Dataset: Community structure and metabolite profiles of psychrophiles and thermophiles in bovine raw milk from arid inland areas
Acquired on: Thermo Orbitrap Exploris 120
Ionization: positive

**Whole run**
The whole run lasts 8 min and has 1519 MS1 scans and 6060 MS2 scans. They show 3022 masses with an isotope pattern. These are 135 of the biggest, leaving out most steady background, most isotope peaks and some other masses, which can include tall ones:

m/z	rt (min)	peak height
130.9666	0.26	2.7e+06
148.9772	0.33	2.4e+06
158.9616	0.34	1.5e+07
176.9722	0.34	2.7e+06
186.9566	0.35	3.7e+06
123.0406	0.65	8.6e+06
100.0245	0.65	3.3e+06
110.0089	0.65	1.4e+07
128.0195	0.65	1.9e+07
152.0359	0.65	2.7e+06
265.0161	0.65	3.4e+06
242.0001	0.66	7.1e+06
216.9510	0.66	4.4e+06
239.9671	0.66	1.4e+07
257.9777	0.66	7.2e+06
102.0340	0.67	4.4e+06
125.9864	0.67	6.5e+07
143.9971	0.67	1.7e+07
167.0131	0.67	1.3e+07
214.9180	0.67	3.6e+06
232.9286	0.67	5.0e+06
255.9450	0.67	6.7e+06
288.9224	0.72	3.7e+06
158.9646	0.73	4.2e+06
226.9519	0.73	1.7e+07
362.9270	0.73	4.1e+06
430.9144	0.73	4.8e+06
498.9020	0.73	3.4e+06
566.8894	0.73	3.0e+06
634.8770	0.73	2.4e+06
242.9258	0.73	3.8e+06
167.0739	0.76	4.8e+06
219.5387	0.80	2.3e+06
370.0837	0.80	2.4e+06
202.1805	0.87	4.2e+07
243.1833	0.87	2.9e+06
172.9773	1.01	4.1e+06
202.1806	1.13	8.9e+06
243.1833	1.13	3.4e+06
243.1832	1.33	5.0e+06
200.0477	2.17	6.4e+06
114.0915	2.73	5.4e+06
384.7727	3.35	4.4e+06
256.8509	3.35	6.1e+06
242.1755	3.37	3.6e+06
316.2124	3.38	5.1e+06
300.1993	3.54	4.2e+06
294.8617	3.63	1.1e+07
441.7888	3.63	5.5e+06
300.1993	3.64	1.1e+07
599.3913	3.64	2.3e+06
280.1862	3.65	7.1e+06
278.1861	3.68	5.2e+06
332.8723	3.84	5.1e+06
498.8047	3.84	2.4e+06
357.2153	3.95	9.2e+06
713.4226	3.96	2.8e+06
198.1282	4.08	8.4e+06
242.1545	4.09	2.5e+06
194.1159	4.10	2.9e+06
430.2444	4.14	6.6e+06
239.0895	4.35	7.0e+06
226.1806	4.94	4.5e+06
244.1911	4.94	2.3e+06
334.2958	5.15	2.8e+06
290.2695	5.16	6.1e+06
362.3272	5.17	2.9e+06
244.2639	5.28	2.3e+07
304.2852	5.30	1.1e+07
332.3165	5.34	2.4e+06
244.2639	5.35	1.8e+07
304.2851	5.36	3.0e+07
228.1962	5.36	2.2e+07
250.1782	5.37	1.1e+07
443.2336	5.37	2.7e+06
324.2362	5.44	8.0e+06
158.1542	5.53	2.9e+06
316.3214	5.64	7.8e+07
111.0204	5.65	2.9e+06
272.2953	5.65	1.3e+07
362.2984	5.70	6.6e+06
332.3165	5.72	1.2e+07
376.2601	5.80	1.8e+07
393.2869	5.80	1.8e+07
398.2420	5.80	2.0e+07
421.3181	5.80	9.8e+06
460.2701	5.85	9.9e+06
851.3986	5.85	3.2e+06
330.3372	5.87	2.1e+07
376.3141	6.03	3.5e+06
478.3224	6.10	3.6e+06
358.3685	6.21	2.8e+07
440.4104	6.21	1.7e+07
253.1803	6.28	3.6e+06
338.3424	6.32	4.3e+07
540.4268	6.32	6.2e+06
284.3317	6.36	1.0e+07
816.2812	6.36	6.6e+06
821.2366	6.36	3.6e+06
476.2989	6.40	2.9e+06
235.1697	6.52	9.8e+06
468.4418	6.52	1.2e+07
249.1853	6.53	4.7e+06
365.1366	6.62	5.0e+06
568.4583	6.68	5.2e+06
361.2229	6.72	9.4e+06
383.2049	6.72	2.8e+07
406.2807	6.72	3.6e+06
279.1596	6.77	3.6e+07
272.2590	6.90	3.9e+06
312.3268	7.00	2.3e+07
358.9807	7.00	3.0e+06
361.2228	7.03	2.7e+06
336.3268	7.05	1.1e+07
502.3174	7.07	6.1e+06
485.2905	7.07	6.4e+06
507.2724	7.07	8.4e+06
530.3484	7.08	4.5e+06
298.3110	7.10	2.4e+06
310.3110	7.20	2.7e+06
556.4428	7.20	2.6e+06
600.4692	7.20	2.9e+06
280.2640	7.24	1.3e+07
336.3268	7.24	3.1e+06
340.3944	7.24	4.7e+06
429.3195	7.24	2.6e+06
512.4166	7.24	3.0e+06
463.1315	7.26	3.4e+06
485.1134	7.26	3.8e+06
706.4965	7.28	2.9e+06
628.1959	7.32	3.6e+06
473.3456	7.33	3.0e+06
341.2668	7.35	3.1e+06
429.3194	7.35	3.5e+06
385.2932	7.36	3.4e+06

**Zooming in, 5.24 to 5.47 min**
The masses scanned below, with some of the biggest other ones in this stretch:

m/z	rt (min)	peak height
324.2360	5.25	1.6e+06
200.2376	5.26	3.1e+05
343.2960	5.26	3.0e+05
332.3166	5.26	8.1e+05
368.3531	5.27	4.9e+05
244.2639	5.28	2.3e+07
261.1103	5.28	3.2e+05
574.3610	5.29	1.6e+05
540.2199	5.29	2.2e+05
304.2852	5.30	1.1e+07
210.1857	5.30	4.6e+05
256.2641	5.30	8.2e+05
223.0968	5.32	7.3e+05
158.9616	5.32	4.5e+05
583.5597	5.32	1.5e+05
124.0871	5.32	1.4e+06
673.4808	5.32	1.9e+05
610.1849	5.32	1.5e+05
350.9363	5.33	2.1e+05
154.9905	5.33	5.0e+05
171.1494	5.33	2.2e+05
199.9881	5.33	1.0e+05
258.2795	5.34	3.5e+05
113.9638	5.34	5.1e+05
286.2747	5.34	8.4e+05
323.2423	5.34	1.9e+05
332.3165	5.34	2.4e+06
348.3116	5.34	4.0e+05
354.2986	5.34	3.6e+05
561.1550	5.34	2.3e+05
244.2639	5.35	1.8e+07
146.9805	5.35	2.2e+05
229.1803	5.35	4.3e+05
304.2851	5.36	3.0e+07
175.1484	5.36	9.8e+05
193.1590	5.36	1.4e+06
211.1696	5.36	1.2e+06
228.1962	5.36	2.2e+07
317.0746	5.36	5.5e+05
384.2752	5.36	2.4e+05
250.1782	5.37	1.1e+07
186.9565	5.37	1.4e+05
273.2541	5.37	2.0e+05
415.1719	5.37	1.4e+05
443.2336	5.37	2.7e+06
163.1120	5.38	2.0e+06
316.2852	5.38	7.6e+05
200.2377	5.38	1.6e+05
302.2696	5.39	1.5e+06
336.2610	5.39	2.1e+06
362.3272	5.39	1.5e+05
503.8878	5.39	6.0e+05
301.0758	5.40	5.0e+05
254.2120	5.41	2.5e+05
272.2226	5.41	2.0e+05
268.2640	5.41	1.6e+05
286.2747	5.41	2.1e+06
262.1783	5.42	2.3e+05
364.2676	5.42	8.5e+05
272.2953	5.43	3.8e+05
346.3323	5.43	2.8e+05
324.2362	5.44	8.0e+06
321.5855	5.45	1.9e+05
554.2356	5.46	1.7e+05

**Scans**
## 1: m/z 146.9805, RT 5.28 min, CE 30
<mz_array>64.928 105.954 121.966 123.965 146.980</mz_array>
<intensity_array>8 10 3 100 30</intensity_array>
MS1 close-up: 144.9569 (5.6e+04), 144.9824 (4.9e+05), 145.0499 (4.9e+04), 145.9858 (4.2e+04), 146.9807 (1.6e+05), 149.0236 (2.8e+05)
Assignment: Likely magnesium adduct ion: MgC2H4N2O2Cl+.

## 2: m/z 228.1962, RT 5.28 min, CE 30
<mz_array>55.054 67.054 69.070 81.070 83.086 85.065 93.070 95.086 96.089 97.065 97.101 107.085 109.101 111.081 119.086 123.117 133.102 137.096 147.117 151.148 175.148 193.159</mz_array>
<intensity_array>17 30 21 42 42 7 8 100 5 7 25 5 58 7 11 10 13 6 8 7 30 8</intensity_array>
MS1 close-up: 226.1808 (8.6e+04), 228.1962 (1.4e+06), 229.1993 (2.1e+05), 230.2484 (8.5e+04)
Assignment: Ion formula C13H26NO2+; adduct and structure open. Class: Fatty Acyls.
Peak assignments: 55.054: C4H7+ | 67.054: C5H7+ | 69.070: C5H9+ | 81.070: C6H9+ | 83.086: C6H11+ | 85.065: C5H9O+ | 93.070: C7H9+ | 95.086: C7H11+ | 97.065: C6H9O+ | 97.101: C7H13+ | 107.085: C8H11+ | 109.101: C8H13+ | 111.081: C7H11O+ | 119.086: C9H11+ | 123.117: C9H15+ | 133.102: C10H13+ | 147.117: C11H15+ | 151.148: C11H19+ (loss of C2H7NO2) | 175.148: C13H19+ (loss of 2 H2O + NH3) | 193.159: C13H21O+ (loss of H2O + NH3)

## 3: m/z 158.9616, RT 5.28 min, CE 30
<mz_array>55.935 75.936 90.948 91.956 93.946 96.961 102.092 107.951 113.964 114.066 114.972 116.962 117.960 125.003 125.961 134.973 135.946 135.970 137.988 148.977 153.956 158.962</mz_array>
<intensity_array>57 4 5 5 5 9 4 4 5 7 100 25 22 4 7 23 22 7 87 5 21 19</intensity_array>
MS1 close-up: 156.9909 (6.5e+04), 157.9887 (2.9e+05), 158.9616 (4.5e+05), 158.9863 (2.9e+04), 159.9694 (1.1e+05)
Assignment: Reads as salt cluster ion.

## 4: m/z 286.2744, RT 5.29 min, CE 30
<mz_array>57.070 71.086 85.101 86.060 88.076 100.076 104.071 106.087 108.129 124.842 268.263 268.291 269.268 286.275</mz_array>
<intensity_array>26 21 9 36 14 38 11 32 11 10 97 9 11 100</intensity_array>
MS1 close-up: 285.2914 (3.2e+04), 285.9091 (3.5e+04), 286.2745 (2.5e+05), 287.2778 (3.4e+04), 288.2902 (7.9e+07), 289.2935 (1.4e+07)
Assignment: Ion formula C17H36NO2+; adduct and structure open.
Peak assignments: 57.070: C4H9+ | 71.086: C5H11+ | 85.101: C6H13+ | 86.060: C4H8NO+ | 88.076: C4H10NO+ | 100.076: C5H10NO+ | 104.071: C4H10NO2+ | 106.087: C4H12NO2+ | 268.263: C17H34NO+ (loss of H2O) | 286.275: C17H36NO2+ (precursor)

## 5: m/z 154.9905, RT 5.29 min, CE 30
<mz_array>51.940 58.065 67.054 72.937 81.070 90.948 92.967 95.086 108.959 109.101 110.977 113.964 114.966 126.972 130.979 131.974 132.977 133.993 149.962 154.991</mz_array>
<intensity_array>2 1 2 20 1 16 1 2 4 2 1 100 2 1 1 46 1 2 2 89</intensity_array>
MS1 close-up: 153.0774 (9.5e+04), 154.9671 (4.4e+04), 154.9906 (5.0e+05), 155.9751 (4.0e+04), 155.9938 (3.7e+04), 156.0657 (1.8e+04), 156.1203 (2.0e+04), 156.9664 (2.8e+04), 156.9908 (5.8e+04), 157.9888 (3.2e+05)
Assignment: Reads as inorganic or metal-containing ion.

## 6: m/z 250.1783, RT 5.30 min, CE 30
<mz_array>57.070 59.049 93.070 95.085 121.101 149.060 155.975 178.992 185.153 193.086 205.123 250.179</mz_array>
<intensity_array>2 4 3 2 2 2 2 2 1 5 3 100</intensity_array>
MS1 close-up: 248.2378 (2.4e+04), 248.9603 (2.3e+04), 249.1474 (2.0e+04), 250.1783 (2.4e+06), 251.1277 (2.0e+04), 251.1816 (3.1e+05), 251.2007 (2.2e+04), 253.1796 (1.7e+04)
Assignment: Ion formula C13H25NNaO2+; adduct and structure open. This ion alone may not settle the call.
Peak assignments: 57.070: C4H9+ | 59.049: C3H7O+ | 93.070: C7H9+ | 95.085: C7H11+ | 121.101: C9H13+ | 185.153: C11H21O2+ (loss of C2H4NNa) | 250.179: C13H25NNaO2+ (precursor)

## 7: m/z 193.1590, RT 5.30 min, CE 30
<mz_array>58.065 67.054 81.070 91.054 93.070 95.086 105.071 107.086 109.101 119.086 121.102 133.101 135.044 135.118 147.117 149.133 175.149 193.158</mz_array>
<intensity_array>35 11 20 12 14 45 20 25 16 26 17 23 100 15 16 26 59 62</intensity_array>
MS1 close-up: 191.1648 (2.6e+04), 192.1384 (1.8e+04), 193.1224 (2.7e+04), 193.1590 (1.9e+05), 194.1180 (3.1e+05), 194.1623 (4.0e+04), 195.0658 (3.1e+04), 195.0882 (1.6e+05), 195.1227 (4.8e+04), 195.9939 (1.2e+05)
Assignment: Appears at about the same time as scan 2, and together they fit one molecule, C13H22O2, as [M+NH4]+ there and [M+H-H2O]+ here. So this ion is probably C13H21O+.
Peak assignments: 67.054: C5H7+ | 81.070: C6H9+ | 91.054: C7H7+ | 93.070: C7H9+ | 95.086: C7H11+ (loss of C6H10O) | 105.071: C8H9+ (loss of C5H12O) | 107.086: C8H11+ (loss of C5H10O) | 109.101: C8H13+ (loss of C5H8O) | 119.086: C9H11+ (loss of C4H10O) | 121.102: C9H13+ (loss of C4H8O) | 133.101: C10H13+ (loss of C3H8O) | 135.118: C10H15+ (loss of C3H6O) | 147.117: C11H15+ (loss of C2H6O) | 149.133: C11H17+ (loss of C2H4O) | 175.149: C13H19+ (loss of H2O) | 193.158: C13H21O+ (precursor)

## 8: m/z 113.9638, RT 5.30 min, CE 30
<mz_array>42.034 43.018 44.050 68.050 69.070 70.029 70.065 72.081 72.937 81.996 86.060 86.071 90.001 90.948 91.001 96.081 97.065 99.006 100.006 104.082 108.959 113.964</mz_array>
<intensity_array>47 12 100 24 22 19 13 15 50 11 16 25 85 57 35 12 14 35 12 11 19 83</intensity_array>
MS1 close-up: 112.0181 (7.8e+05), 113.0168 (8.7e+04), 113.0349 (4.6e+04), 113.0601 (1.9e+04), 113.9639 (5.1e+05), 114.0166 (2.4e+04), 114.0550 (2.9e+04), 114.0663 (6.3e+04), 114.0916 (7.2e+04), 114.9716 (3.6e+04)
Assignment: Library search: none. No formula scored well.

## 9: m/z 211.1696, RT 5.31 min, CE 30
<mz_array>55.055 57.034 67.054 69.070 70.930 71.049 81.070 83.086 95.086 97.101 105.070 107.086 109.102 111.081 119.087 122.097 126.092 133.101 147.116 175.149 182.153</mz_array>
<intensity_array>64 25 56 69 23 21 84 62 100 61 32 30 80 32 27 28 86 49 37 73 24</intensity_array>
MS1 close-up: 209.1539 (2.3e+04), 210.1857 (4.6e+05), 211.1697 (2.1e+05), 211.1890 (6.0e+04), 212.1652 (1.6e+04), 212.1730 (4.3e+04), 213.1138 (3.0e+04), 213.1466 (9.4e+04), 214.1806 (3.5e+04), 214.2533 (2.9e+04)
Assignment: Appears at about the same time as scan 2, and the two masses fit one molecule, C13H22O2, as [M+NH4]+ there and [M+H]+ here. From this scan alone: Probably FA 13:1;O, C13H24O3, as [M+H-H2O]+.
Peak assignments: 55.055: C4H7+ | 57.034: C3H5O+ | 67.054: C5H7+ | 69.070: C5H9+ | 71.049: C4H7O+ | 81.070: C6H9+ | 83.086: C6H11+ | 95.086: C7H11+ | 97.101: C7H13+ | 105.070: C8H9+ | 107.086: C8H11+ | 109.102: C8H13+ | 111.081: C7H11O+ | 133.101: C10H13+ | 147.116: C11H15+ | 175.149: C13H19+ (loss of 2 H2O)

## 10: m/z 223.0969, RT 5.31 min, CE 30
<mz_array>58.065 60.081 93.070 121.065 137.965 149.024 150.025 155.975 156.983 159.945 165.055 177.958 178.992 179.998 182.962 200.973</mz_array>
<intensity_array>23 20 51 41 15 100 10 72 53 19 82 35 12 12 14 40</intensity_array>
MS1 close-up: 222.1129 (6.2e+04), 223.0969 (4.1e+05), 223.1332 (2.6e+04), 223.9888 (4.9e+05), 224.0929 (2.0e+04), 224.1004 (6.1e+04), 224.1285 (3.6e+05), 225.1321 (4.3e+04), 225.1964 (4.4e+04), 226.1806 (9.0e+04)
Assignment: C12H15O4+; most likely C12H14O4 as [M+H]+. No structure assigned. Much of the strong signal is not assigned to this ion.

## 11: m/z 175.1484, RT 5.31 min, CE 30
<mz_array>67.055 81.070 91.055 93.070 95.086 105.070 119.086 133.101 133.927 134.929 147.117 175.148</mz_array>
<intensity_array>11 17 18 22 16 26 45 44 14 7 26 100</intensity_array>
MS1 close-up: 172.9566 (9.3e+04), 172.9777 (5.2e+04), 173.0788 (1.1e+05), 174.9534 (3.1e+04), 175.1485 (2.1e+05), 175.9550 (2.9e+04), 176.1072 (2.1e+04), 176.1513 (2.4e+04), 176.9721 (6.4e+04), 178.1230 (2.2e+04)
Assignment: Comes out with scan 9, which has this ion among its fragments, so it may be a piece broken off in the ion source. From this scan alone: Ion formula C13H19+; adduct and structure open. May be an in-source fragment.
Peak assignments: 67.055: C5H7+ | 81.070: C6H9+ (loss of C7H10) | 91.055: C7H7+ (loss of C6H12) | 93.070: C7H9+ (loss of C6H10) | 95.086: C7H11+ (loss of C6H8) | 105.070: C8H9+ (loss of C5H10) | 119.086: C9H11+ (loss of C4H8) | 133.101: C10H13+ (loss of C3H6) | 147.117: C11H15+ (loss of C2H4) | 175.148: C13H19+ (precursor)

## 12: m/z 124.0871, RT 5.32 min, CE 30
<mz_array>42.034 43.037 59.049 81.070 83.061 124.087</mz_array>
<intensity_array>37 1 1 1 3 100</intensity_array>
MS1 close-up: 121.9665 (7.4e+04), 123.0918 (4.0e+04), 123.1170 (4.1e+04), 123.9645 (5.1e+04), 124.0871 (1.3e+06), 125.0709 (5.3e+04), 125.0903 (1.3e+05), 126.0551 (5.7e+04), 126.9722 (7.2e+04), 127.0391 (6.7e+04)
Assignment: 3,3'-Iminobispropanenitrile, N#CCCNCCC#N; C6H9N3, [M+H]+. No standard was run.
Peak assignments: 42.034: C2H4N+ (loss of C4H6N2) | 83.061: C4H7N2+ (loss of C2H3N) | 124.087: C6H10N3+ (precursor)
Ranked candidates for C6H9N3 [M+H]+: 3,3'-Iminobispropanenitrile, N#CCCNCCC#N, p=0.96 | other, p=0.04

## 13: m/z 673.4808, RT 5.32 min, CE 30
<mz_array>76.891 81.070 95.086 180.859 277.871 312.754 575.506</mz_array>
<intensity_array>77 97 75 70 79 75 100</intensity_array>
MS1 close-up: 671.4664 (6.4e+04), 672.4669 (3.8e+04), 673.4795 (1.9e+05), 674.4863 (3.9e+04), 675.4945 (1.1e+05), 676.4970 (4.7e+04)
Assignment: Best ion formula, uncertain: C37H70O8P+. Much of the strong signal is not assigned to this ion.

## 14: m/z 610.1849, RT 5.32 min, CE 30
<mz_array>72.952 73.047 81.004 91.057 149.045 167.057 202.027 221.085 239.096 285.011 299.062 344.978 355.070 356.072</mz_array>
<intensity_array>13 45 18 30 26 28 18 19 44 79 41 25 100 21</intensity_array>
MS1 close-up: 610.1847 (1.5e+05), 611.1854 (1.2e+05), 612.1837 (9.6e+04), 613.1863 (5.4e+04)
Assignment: Reads as siloxane background ion.

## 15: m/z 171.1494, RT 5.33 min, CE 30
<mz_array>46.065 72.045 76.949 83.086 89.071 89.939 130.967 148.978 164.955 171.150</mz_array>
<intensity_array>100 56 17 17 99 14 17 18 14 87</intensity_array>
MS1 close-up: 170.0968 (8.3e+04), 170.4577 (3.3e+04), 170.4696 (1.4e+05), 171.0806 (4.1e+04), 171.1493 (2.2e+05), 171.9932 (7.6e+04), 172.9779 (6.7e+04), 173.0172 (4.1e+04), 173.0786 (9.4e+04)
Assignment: [M+H]+ of C9H18N2O, probably 3-Cyclohexyl-1,1-dimethylurea, CN(C)C(=O)NC1CCCCC1.
Peak assignments: 46.065: C2H8N+ | 72.045: C3H6NO+ (loss of C6H13N) | 83.086: C6H11+ from *C1CCCCC1 | 89.071: C3H9N2O+ (loss of C6H10) | 171.150: C9H19N2O+ (precursor)
Ranked candidates for C9H18N2O [M+H]+: 3-Cyclohexyl-1,1-dimethylurea, CN(C)C(=O)NC1CCCCC1, p=0.88 | other, p=0.12

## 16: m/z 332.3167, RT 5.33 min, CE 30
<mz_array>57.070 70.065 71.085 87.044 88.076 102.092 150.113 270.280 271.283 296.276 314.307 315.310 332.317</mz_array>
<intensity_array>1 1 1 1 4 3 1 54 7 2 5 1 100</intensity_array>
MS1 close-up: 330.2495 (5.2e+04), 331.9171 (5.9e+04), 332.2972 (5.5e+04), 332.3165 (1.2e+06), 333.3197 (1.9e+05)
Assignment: C19H42NO3+; most likely C19H41NO3 as [M+H]+. No structure assigned.
Peak assignments: 88.076: C4H10NO+ | 102.092: C5H12NO+ | 270.280: C17H36NO+ (loss of C2H6O2) | 314.307: C19H40NO2+ (loss of H2O) | 332.317: C19H42NO3+ (precursor)
Ranked candidates for C19H41NO3 [M+H]+: CCCCCCCCCCCCCN(CCO)CCOCCO (in silico), p=0.20 | other, p=0.80

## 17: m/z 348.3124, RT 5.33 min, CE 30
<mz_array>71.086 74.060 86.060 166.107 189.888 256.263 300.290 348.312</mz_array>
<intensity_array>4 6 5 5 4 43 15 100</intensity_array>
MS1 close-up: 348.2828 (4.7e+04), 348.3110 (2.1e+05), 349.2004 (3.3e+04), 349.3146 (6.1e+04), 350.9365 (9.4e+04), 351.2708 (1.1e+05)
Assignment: C19H42NO4+; most likely C19H41NO4 as [M+H]+. No structure assigned.
Peak assignments: 71.086: C5H11+ | 74.060: C3H8NO+ | 86.060: C4H8NO+ | 166.107: C6H16NO4+ | 256.263: C16H34NO+ (loss of C3H8O3) | 300.290: C18H38NO2+ (loss of CH4O2) | 348.312: C19H42NO4+ (precursor)
Ranked candidates for C19H41NO4 [M+H]+: CCCCCCCCCCCCC[N+]([O-])(CCO)CCOCCO (in silico), p=0.20 | other, p=0.80

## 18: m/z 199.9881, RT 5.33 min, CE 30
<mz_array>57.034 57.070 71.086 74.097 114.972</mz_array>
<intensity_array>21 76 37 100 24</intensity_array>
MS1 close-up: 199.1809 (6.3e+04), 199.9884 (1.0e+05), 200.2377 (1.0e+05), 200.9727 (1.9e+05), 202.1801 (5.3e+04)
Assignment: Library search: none. No formula scored well. The spectrum may be mixed.

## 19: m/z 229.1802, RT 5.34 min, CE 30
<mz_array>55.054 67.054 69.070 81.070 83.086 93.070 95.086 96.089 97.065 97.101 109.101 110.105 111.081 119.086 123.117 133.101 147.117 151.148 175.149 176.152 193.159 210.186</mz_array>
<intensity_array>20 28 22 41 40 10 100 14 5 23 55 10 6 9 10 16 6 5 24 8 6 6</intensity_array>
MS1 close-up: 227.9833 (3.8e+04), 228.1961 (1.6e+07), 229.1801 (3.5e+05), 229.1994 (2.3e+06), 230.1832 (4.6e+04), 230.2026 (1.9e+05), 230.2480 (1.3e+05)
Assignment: Comes out with scan 9, and the two masses fit one molecule, C13H24O3, as [M+H-H2O]+ there and [M+H]+ here. So this ion is probably C13H25O3+.
Peak assignments: 55.054: C4H7+ | 67.054: C5H7+ | 69.070: C5H9+ | 81.070: C6H9+ | 83.086: C6H11+ | 93.070: C7H9+ | 95.086: C7H11+ | 97.065: C6H9O+ | 97.101: C7H13+ | 109.101: C8H13+ | 111.081: C7H11O+ | 119.086: C9H11+ | 123.117: C9H15+ | 133.101: C10H13+ | 147.117: C11H15+ | 151.148: C11H19+ (loss of C2H6O3) | 175.149: C13H19+ (loss of 3 H2O) | 193.159: C13H21O+ (loss of 2 H2O)
Ranked candidates for C13H24O3 [M+H]+: 12-keto tridecanoic acid, CC(=O)CCCCCCCCCCC(=O)O, p=0.15 | other, p=0.85

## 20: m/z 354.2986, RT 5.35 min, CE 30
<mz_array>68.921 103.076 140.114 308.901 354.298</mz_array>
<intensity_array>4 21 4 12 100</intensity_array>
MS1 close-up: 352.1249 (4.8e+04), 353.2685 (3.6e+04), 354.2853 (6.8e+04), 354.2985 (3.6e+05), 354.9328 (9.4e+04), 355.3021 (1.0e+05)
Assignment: Appears at about the same time as scan 16, and the two masses fit one molecule, C19H41NO3, as [M+H]+ there and [M+Na]+ here. The ion is then C19H41NNaO3+.
Peak assignments: 103.076: C5H11O2+ | 354.298: C19H41NNaO3+ (precursor)

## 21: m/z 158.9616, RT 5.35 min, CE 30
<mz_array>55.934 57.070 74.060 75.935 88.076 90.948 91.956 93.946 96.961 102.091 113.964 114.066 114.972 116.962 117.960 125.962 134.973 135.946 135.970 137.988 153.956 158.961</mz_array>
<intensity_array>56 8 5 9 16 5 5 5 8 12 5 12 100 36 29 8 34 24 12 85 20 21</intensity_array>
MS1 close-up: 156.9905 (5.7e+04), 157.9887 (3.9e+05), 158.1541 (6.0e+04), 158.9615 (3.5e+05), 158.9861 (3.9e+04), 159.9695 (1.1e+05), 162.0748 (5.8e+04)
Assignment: Reads as salt cluster ion.

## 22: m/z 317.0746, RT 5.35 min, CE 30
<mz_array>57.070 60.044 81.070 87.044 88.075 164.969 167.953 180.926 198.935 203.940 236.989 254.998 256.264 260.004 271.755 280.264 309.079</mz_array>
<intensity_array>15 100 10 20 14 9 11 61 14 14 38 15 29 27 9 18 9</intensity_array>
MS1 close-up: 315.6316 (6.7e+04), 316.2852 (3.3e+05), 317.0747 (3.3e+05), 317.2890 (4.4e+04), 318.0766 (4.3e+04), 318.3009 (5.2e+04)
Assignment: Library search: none. No formula scored well. Low-mass fragments fit 88.075 C4H10NO+, 87.044 C4H7O2+, 81.070 C6H9+, 60.044 C2H6NO+, 57.070 C4H9+. The spectrum may be mixed.

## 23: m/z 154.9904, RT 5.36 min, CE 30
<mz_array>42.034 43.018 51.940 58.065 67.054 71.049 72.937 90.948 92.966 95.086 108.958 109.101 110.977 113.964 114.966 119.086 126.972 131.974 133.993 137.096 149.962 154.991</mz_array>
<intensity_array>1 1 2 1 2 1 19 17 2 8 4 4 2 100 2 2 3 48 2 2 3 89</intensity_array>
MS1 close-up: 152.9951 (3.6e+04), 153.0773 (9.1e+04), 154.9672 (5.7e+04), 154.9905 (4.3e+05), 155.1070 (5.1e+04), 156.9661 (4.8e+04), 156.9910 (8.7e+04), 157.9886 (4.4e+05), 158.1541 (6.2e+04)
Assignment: Reads as inorganic or metal-containing ion.

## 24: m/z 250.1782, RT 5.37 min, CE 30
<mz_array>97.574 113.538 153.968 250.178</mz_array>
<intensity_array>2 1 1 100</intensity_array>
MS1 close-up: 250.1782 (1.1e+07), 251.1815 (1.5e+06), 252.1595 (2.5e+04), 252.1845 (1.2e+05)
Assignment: Ion formula C13H25NNaO2+; adduct and structure open. This ion alone may not settle the call.

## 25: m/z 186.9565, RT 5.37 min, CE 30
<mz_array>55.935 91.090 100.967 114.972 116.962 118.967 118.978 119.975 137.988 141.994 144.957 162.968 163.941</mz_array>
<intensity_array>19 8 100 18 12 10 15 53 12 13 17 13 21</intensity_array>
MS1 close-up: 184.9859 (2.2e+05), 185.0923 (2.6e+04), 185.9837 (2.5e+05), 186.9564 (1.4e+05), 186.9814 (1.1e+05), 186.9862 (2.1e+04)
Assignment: Reads as inorganic or metal-containing ion.

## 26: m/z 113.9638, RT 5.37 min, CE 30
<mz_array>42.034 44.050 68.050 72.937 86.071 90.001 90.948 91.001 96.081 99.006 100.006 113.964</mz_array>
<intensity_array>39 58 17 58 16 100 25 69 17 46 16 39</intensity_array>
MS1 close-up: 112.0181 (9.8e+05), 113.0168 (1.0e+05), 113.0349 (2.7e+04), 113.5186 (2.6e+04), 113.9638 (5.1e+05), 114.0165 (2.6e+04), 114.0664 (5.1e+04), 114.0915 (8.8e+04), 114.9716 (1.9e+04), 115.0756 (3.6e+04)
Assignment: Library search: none. No formula scored well.

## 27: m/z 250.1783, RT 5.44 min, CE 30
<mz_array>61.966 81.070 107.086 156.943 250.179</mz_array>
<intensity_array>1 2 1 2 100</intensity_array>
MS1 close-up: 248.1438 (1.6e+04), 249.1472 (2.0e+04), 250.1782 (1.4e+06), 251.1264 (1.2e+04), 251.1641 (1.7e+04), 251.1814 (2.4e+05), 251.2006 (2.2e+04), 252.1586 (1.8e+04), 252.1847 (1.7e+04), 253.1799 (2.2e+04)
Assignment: Tentatively 13-aminotridec-8-enoic acid, NCCCCC=CCCCCCCC(=O)O or a related isomer (C13H25NO2, [M+Na]+). Class: Fatty Acyls. This ion alone may not settle the call.
Peak assignments: 81.070: C6H9+ | 107.086: C8H11+ | 250.179: C13H25NNaO2+ (precursor)

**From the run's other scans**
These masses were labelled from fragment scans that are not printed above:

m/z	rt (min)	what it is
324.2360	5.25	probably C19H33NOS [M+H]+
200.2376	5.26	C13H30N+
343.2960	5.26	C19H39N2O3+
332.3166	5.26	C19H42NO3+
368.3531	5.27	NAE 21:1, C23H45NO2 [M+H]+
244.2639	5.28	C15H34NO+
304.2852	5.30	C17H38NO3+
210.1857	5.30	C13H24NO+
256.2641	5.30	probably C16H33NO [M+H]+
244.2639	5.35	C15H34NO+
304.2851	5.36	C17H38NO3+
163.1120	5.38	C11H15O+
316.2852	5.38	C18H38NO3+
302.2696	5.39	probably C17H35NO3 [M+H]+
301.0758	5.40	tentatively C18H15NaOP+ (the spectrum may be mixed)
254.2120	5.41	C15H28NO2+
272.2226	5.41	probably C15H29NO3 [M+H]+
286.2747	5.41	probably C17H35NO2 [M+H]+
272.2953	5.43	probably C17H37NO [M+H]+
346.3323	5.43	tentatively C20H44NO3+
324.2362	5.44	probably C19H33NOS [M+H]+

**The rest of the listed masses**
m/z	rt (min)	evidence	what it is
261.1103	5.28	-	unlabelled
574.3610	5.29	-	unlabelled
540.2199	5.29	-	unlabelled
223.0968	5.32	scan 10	probably C12H14O4 [M+H]+ (the spectrum may be mixed)
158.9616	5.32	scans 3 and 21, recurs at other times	probably a salt cluster ion (perhaps background, or a peak's tail)
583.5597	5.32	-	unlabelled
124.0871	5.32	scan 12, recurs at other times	3,3'-Iminobispropanenitrile, C6H9N3 [M+H]+ (perhaps background, or a peak's tail)
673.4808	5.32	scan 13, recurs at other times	tentatively C37H70O8P+ (the spectrum may be mixed) (perhaps background, or a peak's tail)
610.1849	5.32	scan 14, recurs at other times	probably a siloxane background ion (perhaps background, or a peak's tail)
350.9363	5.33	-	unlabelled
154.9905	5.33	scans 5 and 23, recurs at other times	probably an inorganic or metal-containing ion (perhaps background, or a peak's tail)
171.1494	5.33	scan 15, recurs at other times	likely 3-Cyclohexyl-1,1-dimethylurea, C9H18N2O [M+H]+ (perhaps background, or a peak's tail)
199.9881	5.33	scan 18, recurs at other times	unlabelled (perhaps background, or a peak's tail)
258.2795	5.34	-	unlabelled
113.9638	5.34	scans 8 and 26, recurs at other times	unlabelled (perhaps background, or a peak's tail)
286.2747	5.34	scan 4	C17H36NO2+
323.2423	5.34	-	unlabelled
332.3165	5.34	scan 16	probably C19H41NO3 [M+H]+
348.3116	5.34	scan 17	probably C19H41NO4 [M+H]+
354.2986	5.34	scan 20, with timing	probably [M+Na]+ of the molecule that gives 332.3165 (C19H41NO3)
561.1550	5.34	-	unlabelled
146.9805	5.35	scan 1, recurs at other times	probably a magnesium adduct ion (perhaps background, or a peak's tail)
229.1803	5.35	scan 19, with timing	probably [M+H]+ of the molecule that gives 211.1696 (likely FA 13:1;O)
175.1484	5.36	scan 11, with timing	C13H19+, probably an in-source fragment of the molecule that gives 211.1696 (likely FA 13:1;O)
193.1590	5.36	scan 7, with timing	probably [M+H-2H2O]+ of the molecule that gives 211.1696 (likely FA 13:1;O)
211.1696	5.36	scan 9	likely FA 13:1;O, C13H24O3 [M+H-H2O]+
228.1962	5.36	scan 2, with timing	probably [M+H]+ of the molecule that gives 250.1782 (tentatively 13-aminotridec-8-enoic acid or an isomer)
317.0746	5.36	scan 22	unlabelled
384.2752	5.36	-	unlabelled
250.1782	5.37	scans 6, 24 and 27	tentatively 13-aminotridec-8-enoic acid or an isomer, C13H25NO2 [M+Na]+
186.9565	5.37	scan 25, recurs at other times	probably an inorganic or metal-containing ion (perhaps background, or a peak's tail)
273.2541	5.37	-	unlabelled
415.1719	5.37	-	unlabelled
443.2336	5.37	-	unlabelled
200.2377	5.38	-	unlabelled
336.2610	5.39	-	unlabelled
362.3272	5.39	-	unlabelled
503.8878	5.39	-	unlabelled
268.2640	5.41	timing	probably [M+H-H2O]+ of the molecule that gives 286.2747 (C17H35NO2)
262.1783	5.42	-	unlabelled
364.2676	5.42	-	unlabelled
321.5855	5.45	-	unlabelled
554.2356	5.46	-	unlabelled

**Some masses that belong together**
- At 5.34 min, 2 masses probably come from one molecule, C19H41NO3: 332.3165 [M+H]+ and 354.2986 [M+Na]+.
- At 5.36 min, 4 masses probably come from one molecule, likely FA 13:1;O (C13H24O3): 211.1696 [M+H-H2O]+, 229.1803 [M+H]+, 193.1590 [M+H-2H2O]+ and 175.1484 fragment.
- At 5.37 min, 2 masses probably come from one molecule, tentatively 13-aminotridec-8-enoic acid or an isomer (C13H25NO2): 250.1782 [M+Na]+ and 228.1962 [M+H]+.
- At 5.41 min, 2 masses probably come from one molecule, C17H35NO2: 286.2747 [M+H]+ and 268.2640 [M+H-H2O]+.